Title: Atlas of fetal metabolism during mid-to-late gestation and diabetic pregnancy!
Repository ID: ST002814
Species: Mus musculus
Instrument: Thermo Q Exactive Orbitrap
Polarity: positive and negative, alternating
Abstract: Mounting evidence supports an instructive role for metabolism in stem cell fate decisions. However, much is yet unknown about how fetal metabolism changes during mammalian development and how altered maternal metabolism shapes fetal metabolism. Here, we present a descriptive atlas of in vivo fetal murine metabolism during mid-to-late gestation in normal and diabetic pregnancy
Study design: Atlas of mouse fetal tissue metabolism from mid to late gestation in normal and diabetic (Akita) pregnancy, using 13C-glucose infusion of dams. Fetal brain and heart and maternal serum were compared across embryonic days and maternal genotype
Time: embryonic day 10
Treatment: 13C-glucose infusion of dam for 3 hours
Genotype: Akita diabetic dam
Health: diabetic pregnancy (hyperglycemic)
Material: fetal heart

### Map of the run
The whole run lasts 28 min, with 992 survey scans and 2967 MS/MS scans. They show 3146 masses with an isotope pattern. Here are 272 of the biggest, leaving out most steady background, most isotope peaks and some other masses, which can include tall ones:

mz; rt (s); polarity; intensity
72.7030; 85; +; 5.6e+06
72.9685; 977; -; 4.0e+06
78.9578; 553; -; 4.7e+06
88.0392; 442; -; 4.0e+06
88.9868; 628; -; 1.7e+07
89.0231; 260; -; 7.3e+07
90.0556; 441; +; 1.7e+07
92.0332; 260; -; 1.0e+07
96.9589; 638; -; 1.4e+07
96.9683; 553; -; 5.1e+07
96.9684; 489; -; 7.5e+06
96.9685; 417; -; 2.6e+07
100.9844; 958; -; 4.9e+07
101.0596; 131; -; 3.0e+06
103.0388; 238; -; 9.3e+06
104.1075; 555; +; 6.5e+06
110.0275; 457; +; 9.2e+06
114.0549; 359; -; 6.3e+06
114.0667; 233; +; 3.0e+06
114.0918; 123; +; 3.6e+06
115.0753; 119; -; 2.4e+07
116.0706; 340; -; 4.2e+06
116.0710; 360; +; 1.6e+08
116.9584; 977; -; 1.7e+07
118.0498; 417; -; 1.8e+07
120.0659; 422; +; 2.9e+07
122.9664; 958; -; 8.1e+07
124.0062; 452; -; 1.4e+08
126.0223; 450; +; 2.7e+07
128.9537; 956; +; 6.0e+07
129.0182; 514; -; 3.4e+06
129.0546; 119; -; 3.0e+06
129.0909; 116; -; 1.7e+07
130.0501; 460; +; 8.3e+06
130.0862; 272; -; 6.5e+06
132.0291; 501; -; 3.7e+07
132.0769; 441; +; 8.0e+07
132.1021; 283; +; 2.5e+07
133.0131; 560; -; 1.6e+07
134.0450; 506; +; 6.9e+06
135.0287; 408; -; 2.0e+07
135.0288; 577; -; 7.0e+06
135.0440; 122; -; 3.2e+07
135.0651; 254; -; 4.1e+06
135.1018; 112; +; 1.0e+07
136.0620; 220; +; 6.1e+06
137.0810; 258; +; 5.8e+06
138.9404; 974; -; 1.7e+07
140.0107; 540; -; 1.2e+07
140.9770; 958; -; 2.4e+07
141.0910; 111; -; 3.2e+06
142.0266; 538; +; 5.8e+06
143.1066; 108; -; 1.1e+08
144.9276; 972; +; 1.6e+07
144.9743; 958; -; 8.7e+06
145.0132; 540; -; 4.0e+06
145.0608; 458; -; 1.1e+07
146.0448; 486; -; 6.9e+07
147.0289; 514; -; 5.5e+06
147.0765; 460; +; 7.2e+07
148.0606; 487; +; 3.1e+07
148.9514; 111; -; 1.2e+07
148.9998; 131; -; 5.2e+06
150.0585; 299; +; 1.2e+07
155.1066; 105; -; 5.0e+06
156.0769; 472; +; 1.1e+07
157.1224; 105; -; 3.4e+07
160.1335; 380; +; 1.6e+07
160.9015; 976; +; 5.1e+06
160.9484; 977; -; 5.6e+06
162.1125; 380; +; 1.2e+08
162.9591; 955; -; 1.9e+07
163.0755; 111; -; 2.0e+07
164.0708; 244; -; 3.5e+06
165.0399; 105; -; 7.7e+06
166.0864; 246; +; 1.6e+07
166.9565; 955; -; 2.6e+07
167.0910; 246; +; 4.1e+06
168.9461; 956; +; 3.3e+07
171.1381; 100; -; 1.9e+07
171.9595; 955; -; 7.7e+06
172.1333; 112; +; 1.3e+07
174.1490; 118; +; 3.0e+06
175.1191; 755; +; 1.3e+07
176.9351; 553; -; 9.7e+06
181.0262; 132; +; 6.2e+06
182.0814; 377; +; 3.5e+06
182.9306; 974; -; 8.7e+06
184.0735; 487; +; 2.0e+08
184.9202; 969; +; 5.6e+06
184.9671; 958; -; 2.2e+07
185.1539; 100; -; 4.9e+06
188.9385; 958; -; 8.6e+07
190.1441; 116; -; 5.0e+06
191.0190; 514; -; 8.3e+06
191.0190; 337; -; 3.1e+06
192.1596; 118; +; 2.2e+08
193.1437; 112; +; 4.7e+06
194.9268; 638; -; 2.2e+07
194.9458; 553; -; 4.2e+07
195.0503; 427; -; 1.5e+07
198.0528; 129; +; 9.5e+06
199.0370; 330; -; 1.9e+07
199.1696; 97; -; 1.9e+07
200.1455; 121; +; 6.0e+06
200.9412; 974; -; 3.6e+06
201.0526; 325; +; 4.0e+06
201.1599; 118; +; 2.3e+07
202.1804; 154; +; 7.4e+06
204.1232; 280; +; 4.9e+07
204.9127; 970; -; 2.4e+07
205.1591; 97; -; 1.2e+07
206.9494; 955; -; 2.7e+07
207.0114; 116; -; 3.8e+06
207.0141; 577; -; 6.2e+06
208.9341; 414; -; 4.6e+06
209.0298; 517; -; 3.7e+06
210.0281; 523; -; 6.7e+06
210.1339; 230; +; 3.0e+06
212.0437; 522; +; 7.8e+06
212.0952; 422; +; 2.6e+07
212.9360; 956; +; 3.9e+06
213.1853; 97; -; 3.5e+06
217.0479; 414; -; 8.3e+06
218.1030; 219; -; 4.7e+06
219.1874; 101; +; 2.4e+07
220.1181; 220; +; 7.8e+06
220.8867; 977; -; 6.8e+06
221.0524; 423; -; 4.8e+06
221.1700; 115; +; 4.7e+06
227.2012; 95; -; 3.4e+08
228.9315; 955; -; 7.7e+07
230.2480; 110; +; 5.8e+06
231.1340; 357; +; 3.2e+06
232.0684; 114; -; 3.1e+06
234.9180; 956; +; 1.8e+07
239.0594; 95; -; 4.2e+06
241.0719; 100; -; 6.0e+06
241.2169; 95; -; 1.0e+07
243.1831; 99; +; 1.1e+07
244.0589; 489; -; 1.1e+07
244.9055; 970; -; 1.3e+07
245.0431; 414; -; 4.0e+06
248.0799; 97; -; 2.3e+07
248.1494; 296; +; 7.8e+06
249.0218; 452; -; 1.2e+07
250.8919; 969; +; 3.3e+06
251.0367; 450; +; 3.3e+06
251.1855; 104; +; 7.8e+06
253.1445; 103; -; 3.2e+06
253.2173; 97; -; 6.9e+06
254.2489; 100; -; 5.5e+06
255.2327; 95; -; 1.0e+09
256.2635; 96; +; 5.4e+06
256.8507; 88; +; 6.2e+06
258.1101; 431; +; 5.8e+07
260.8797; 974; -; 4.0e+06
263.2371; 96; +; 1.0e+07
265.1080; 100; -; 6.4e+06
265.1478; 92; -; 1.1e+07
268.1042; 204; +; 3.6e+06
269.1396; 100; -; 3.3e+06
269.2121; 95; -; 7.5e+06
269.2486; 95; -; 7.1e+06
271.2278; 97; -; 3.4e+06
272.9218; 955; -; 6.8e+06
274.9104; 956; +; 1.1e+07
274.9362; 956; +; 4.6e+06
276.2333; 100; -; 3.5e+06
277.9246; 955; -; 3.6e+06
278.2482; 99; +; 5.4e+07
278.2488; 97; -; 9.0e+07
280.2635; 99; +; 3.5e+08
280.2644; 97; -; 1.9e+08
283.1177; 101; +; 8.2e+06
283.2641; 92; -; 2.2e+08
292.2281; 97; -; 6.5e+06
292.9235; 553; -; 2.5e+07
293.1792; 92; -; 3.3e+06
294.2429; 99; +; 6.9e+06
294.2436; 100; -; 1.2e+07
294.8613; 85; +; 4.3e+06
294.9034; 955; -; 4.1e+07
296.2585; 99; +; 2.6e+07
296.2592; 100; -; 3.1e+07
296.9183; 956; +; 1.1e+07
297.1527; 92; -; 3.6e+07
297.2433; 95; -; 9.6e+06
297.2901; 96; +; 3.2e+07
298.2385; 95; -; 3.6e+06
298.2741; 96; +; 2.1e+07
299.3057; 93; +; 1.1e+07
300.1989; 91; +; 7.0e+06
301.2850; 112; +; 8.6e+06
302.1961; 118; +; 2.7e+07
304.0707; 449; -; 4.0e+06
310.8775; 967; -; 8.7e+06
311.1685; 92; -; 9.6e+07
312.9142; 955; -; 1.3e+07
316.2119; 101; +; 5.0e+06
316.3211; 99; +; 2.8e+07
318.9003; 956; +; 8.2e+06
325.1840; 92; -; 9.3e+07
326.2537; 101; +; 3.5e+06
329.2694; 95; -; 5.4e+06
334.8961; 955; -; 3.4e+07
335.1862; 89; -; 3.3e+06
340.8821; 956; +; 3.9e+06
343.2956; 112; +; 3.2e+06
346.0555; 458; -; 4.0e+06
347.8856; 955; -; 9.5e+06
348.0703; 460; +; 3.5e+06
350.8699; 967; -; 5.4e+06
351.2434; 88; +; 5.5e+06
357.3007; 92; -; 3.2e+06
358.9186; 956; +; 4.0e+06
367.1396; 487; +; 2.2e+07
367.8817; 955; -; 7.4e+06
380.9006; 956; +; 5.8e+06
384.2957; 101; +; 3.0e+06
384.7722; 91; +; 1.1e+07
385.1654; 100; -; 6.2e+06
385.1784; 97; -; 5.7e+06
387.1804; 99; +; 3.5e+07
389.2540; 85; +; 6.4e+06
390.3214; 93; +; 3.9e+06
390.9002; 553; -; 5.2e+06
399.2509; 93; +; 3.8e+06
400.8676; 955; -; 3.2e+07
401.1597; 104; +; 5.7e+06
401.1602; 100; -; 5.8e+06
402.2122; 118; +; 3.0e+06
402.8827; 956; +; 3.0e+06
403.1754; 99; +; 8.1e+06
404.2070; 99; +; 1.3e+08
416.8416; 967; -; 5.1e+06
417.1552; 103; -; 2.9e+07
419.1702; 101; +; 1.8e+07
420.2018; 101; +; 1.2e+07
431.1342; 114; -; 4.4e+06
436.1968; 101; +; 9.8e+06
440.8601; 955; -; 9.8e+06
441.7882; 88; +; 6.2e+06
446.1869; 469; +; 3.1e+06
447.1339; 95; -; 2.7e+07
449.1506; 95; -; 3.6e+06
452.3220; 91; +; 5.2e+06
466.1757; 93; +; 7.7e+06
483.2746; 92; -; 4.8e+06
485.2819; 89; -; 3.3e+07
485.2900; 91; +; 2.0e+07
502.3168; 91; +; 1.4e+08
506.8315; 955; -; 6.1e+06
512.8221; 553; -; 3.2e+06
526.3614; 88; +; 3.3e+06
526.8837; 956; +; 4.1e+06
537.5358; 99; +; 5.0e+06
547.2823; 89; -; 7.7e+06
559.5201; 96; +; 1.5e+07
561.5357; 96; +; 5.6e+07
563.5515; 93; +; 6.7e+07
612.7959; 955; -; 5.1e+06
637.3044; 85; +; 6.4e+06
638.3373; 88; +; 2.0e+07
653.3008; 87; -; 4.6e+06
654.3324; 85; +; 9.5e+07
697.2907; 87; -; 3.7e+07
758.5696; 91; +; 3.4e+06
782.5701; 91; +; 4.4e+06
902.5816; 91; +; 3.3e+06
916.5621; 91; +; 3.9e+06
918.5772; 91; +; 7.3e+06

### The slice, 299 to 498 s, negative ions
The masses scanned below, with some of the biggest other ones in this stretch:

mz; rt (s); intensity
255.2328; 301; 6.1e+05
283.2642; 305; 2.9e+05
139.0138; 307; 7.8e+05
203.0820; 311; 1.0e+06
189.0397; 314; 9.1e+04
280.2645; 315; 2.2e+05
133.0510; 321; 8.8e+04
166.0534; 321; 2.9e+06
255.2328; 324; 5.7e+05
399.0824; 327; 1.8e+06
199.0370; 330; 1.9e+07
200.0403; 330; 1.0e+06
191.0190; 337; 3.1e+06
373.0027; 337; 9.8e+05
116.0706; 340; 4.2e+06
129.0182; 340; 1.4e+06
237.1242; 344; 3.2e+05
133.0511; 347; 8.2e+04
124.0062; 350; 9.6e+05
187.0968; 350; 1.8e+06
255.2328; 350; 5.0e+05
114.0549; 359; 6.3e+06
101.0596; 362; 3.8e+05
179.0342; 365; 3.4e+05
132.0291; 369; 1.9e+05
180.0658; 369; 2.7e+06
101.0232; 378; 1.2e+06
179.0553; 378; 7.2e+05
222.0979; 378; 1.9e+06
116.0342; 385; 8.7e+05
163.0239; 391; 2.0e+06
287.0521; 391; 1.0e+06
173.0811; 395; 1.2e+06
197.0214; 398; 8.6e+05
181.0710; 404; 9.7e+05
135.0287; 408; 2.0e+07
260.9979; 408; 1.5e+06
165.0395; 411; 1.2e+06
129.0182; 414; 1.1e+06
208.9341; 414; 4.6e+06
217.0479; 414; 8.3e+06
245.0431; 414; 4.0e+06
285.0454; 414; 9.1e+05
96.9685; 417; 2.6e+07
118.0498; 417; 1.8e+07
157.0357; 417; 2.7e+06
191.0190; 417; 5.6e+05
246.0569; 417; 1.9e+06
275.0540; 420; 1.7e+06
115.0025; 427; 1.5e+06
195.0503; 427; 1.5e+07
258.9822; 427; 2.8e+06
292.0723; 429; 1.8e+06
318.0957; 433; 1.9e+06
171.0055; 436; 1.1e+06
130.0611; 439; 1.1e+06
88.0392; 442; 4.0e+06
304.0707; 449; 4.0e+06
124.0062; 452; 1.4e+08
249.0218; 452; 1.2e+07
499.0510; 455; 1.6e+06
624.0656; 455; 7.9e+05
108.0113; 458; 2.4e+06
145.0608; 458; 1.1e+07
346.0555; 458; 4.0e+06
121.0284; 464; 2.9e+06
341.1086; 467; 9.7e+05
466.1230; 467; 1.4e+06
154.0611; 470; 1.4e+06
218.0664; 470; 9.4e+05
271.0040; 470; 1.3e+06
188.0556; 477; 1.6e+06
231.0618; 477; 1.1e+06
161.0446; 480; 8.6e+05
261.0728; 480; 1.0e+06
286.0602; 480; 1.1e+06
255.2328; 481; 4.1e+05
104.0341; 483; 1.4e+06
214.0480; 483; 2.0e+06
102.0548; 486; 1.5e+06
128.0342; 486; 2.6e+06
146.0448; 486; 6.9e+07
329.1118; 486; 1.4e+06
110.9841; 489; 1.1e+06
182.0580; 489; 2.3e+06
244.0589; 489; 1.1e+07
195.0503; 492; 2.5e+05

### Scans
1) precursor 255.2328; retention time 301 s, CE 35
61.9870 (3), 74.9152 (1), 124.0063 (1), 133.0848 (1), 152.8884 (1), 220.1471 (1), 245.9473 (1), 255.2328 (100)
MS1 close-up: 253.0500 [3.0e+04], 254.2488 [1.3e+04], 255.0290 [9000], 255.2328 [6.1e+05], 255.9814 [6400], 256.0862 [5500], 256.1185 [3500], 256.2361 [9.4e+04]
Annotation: Best ion formula, uncertain: C16H31O2-.

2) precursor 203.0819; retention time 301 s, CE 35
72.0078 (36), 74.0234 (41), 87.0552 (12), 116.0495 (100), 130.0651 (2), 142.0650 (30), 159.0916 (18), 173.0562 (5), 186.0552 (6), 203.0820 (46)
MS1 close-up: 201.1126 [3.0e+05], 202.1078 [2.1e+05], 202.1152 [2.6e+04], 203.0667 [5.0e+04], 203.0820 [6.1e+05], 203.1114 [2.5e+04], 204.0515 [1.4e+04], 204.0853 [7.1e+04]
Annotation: Best ion formula, uncertain: C11H11N2O2-. This spectrum alone may not be enough to confirm it.

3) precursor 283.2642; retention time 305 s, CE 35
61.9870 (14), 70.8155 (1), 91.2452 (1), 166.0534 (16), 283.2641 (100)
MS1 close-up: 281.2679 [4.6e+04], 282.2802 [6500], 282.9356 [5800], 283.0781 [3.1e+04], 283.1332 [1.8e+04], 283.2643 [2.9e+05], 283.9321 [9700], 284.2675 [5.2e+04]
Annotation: The ion is C18H35O2-. A better scan would help confirm this.

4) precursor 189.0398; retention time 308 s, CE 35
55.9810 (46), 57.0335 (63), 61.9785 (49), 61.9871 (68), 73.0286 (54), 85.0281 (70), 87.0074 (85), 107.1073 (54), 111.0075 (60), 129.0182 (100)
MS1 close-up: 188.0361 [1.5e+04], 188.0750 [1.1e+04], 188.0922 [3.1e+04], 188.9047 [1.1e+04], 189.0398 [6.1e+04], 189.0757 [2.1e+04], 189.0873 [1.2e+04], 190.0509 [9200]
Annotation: The ion is C7H9O6-. A better scan would help confirm this.

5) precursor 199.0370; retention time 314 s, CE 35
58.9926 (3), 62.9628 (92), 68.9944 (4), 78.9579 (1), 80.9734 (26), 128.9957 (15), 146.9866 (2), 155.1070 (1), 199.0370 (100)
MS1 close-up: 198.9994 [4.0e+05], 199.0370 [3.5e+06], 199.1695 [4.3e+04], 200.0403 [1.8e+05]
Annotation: Best ion formula, uncertain: C5H12O6P-.

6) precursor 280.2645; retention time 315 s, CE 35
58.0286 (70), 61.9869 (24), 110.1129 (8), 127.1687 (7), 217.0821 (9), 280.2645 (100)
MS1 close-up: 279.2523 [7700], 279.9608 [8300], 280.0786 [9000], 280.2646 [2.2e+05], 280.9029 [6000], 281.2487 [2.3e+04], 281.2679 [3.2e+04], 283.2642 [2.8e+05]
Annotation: Best ion formula, uncertain: C18H34NO-.

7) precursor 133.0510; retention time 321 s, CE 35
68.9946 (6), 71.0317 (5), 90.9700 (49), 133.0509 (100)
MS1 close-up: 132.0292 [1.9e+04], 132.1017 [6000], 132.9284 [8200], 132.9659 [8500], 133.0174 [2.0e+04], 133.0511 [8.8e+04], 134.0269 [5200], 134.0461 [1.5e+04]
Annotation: Best ion formula, uncertain: C5H9O4-.

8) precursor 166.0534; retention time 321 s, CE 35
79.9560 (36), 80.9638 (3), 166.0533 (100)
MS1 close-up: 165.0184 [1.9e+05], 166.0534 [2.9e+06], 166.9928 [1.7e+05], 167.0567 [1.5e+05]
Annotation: Reads as inorganic or metal-containing ion. A better scan would help confirm this.

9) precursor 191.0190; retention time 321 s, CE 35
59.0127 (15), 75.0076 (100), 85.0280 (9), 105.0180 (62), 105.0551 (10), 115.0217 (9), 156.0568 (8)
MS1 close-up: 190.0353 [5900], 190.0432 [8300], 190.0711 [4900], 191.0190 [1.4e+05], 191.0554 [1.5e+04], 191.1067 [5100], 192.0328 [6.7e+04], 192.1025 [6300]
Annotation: Best ion formula, uncertain: C6H7O7-. A better scan would help confirm this.

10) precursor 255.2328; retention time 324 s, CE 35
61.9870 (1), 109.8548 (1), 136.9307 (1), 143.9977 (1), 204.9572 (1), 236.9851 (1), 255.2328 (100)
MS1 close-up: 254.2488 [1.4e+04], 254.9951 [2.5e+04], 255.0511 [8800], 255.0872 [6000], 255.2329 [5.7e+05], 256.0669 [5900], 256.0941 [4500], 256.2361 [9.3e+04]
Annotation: Best ion formula, uncertain: C16H31O2-.

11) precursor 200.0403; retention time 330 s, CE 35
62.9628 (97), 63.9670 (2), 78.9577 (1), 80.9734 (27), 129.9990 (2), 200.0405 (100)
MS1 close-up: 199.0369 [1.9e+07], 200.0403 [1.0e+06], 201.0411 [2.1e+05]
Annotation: Reads as inorganic or metal-containing ion.

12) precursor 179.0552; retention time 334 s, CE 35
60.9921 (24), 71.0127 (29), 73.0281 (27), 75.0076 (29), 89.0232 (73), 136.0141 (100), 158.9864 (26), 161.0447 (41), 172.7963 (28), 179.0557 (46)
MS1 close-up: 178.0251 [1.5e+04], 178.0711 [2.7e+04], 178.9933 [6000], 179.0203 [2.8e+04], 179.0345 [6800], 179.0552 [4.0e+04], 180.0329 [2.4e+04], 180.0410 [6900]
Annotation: The ion is C6H11O6-. A better scan would help confirm this. The spectrum may be mixed.

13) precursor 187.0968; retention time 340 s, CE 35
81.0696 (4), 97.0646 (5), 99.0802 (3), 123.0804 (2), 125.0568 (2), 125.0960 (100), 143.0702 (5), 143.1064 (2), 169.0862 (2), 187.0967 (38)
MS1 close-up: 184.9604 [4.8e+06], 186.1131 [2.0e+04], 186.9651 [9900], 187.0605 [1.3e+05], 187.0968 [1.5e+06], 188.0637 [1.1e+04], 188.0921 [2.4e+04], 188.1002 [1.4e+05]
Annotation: The ion is C9H15O4-. A better scan would help confirm this.

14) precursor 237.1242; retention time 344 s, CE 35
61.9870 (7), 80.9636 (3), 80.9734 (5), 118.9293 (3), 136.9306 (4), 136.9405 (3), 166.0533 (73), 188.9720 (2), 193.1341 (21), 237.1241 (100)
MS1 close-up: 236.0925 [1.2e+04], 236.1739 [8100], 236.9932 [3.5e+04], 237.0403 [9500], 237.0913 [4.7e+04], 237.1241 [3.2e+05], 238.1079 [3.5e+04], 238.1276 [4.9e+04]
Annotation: Best ion formula, uncertain: C12H17N2O3-. A better scan would help confirm this.

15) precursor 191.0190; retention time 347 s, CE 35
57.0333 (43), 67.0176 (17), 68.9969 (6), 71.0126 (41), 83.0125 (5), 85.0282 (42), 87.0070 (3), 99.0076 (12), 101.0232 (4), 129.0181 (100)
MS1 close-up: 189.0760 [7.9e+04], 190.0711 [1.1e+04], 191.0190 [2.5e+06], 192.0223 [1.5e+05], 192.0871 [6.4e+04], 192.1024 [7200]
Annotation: The ion is C6H7O7-.

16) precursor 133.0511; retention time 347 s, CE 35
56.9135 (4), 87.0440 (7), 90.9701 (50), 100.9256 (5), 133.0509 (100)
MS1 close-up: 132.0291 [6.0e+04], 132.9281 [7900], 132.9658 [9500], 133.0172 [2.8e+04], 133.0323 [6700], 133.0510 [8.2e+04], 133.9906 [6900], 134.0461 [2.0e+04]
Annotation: Best ion formula, uncertain: C5H9O4-. A better scan would help confirm this.

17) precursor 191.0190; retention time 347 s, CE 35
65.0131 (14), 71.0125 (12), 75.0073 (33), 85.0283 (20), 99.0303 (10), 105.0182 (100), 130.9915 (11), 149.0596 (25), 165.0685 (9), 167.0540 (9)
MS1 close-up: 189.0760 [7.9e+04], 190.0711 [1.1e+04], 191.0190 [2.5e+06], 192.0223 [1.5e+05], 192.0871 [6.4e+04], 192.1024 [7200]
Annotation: The ion is C6H7O7-. A better scan would help confirm this.

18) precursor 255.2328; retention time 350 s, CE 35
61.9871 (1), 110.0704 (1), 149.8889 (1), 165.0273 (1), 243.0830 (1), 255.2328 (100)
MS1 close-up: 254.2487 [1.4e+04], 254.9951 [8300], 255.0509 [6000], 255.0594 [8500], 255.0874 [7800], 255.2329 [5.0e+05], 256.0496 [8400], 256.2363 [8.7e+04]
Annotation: Best ion formula, uncertain: C16H31O2-.

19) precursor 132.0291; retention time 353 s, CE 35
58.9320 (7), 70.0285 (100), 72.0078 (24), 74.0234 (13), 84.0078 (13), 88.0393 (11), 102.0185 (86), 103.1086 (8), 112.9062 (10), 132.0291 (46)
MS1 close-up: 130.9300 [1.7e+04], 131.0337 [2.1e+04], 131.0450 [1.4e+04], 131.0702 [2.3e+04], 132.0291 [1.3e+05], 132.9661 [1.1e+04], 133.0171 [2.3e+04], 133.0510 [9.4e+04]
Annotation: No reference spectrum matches. No confident formula. Mass differences fit CH2O to 102.0185, CO2 to 88.0393, C2H4O2 to 72.0078.

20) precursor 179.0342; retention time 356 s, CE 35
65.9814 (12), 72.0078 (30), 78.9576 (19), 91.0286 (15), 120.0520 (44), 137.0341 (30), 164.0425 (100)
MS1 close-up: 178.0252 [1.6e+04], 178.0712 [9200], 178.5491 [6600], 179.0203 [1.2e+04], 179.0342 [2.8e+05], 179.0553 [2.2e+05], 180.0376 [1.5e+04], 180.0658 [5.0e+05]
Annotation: The ion is C9H7O4-. A better scan would help confirm this. Some main peaks are unassigned, so the spectrum may be mixed.

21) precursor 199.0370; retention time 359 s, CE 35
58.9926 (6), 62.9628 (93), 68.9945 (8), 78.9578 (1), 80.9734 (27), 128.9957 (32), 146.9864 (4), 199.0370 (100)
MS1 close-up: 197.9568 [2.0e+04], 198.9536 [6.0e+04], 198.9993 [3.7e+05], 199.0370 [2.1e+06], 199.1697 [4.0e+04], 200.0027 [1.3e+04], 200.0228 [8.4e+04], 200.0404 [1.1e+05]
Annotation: Best ion formula, uncertain: C5H12O6P-.

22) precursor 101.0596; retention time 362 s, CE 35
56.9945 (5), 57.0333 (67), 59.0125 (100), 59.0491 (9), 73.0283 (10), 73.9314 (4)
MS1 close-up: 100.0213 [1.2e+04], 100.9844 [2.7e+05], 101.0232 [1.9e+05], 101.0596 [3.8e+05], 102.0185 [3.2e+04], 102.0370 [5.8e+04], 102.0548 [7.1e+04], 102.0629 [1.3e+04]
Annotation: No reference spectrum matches. No confident formula. Mass differences fit C3H6 to 59.0125. The spectrum may be mixed.

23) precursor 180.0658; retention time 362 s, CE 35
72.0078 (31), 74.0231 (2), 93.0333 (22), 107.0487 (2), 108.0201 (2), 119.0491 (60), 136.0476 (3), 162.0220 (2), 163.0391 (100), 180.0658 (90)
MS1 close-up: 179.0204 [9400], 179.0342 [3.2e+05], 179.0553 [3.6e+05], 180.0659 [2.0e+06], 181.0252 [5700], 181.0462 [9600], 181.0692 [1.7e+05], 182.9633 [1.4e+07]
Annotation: The ion is C9H10NO3-. A better scan would help confirm this.

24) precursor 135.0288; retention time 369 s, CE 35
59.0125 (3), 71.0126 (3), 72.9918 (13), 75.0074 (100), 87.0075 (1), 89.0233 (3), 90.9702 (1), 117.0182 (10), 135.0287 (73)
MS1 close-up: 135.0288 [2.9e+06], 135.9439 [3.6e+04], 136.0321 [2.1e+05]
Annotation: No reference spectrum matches. No confident formula. Mass differences fit H2O to 117.0182, C2H4O2 to 75.0074.

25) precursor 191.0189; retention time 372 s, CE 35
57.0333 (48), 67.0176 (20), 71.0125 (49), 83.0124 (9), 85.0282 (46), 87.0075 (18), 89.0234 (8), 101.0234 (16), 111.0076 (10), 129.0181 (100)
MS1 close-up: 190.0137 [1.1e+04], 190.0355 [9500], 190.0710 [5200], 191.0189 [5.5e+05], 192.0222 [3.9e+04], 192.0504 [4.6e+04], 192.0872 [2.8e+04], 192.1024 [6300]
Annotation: The ion is C6H7O7-.

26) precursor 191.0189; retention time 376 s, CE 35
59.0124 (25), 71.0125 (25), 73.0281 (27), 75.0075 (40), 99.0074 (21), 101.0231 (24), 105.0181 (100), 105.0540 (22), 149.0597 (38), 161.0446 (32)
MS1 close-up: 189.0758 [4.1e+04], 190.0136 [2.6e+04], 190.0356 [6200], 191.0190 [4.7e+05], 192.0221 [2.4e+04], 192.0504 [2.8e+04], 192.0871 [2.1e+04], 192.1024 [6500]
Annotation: Best ion formula, uncertain: C6H7O7-. A better scan would help confirm this.

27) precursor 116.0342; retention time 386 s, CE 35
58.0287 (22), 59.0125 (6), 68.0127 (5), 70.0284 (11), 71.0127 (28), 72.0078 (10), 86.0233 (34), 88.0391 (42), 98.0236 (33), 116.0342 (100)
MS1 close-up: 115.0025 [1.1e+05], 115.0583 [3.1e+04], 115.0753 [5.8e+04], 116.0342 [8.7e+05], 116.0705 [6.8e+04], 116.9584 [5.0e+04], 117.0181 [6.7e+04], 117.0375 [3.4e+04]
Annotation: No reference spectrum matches. No confident formula. Mass differences fit H2O to 98.0236, CO to 88.0391, CH2O to 86.0233, CH3NO to 71.0127.

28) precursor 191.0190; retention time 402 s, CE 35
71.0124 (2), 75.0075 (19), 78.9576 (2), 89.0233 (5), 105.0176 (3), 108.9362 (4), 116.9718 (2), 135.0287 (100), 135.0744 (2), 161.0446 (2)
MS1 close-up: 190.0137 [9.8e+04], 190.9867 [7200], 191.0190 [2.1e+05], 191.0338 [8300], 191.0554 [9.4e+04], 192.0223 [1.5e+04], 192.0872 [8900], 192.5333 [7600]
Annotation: The ion is C6H7O7-. A better scan would help confirm this.

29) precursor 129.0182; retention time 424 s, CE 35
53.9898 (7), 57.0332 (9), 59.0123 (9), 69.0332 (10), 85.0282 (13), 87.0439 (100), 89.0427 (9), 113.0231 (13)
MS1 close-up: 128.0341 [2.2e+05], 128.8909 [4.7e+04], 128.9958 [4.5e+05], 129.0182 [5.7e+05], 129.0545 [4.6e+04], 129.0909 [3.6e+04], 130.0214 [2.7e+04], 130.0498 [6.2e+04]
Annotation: Best ion formula, uncertain: C5H5O4-. Some main peaks are unassigned, so the spectrum may be mixed. The spectrum may be mixed.

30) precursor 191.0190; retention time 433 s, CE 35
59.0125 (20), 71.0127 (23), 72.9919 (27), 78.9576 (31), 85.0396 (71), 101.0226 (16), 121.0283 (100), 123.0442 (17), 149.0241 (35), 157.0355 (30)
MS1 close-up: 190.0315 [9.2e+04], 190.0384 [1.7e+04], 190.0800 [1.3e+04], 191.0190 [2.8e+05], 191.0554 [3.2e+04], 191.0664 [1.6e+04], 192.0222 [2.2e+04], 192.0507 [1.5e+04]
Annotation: The ion is C6H7O7-. A better scan would help confirm this. Some main peaks are unassigned, so the spectrum may be mixed.

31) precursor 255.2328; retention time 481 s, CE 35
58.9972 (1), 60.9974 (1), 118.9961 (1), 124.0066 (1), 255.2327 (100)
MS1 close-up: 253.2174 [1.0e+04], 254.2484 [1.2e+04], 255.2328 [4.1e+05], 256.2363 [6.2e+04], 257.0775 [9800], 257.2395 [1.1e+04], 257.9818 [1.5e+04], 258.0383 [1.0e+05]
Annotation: Best ion formula, uncertain: C16H31O2-.

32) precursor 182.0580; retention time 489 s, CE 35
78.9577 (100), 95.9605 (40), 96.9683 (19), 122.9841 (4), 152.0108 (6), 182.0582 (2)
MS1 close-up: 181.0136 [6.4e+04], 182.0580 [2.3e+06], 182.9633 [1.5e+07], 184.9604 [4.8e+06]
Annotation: Reads as inorganic or metal-containing ion.

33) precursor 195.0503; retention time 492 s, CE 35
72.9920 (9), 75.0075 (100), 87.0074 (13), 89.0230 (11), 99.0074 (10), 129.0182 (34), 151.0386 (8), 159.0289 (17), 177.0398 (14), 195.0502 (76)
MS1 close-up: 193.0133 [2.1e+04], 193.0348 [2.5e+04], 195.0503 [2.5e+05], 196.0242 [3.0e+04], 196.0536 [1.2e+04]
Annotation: The ion is C6H11O7-. A better scan would help confirm this.

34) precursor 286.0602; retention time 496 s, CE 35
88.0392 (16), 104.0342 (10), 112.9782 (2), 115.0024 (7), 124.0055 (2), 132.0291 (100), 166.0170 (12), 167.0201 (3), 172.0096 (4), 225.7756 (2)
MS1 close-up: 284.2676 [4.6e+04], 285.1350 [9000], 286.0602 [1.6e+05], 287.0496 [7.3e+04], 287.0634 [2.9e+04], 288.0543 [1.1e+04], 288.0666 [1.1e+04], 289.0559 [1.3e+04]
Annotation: Best ion formula, uncertain: C8H16NO8S-. A better scan would help confirm this.

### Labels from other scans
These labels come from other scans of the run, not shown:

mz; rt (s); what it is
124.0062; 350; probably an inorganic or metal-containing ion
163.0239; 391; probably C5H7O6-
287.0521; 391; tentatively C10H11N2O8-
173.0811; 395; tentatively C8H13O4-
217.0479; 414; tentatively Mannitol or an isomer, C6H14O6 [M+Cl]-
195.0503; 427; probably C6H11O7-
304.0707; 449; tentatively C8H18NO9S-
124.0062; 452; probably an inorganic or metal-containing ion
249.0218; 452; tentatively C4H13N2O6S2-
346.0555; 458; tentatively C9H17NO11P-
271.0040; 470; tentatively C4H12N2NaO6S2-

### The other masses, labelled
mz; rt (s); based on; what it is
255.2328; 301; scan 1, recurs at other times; tentatively C16H31O2- (perhaps background, or a peak's tail)
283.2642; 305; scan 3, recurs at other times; probably C18H35O2- (perhaps background, or a peak's tail)
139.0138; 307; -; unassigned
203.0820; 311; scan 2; tentatively C11H11N2O2-
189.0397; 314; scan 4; probably C7H9O6-
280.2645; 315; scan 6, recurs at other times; tentatively C18H34NO- (perhaps background, or a peak's tail)
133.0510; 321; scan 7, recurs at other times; tentatively C5H9O4- (perhaps background, or a peak's tail)
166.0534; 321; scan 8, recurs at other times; probably an inorganic or metal-containing ion (perhaps background, or a peak's tail)
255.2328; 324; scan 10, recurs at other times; tentatively C16H31O2- (perhaps background, or a peak's tail)
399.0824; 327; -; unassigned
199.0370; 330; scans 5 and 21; tentatively C5H12O6P-
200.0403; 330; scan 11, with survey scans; probably an isotope peak of 199.0370
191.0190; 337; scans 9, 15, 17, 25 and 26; tentatively C6H7O7-
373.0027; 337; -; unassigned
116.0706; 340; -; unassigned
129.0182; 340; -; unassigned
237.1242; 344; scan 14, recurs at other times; tentatively C12H17N2O3- (perhaps background, or a peak's tail)
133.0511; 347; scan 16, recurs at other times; tentatively C5H9O4- (perhaps background, or a peak's tail)
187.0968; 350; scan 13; probably C9H15O4-
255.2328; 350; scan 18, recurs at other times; tentatively C16H31O2- (perhaps background, or a peak's tail)
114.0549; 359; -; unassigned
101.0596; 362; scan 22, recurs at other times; unassigned (perhaps background, or a peak's tail)
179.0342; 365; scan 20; probably C9H7O4- (the spectrum may be mixed)
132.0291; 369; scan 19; unassigned
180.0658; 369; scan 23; probably C9H10NO3-
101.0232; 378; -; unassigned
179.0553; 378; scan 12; probably C6H11O6- (the spectrum may be mixed)
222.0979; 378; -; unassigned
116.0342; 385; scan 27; unassigned
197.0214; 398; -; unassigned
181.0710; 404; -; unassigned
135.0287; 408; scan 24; unassigned
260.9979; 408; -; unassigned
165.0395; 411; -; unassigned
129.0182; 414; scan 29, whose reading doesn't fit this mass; unassigned
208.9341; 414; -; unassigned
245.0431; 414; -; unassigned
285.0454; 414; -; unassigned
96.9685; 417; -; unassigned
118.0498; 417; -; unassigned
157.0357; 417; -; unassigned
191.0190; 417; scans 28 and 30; probably C6H7O7-
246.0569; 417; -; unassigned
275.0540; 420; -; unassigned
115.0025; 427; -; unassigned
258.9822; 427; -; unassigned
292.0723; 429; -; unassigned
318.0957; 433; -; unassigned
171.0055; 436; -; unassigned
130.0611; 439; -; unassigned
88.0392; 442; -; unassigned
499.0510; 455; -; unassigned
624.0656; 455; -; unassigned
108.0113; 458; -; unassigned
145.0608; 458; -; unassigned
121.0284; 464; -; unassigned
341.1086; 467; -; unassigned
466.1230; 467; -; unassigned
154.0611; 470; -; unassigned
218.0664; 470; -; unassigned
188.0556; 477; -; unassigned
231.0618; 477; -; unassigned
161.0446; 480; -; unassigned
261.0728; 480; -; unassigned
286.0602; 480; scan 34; tentatively C8H16NO8S-
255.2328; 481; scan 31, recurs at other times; tentatively C16H31O2- (perhaps background, or a peak's tail)
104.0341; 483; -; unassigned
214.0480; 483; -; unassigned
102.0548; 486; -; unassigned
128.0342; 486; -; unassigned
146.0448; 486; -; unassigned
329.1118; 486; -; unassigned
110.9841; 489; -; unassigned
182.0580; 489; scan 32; probably an inorganic or metal-containing ion
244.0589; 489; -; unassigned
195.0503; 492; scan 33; probably C6H11O7-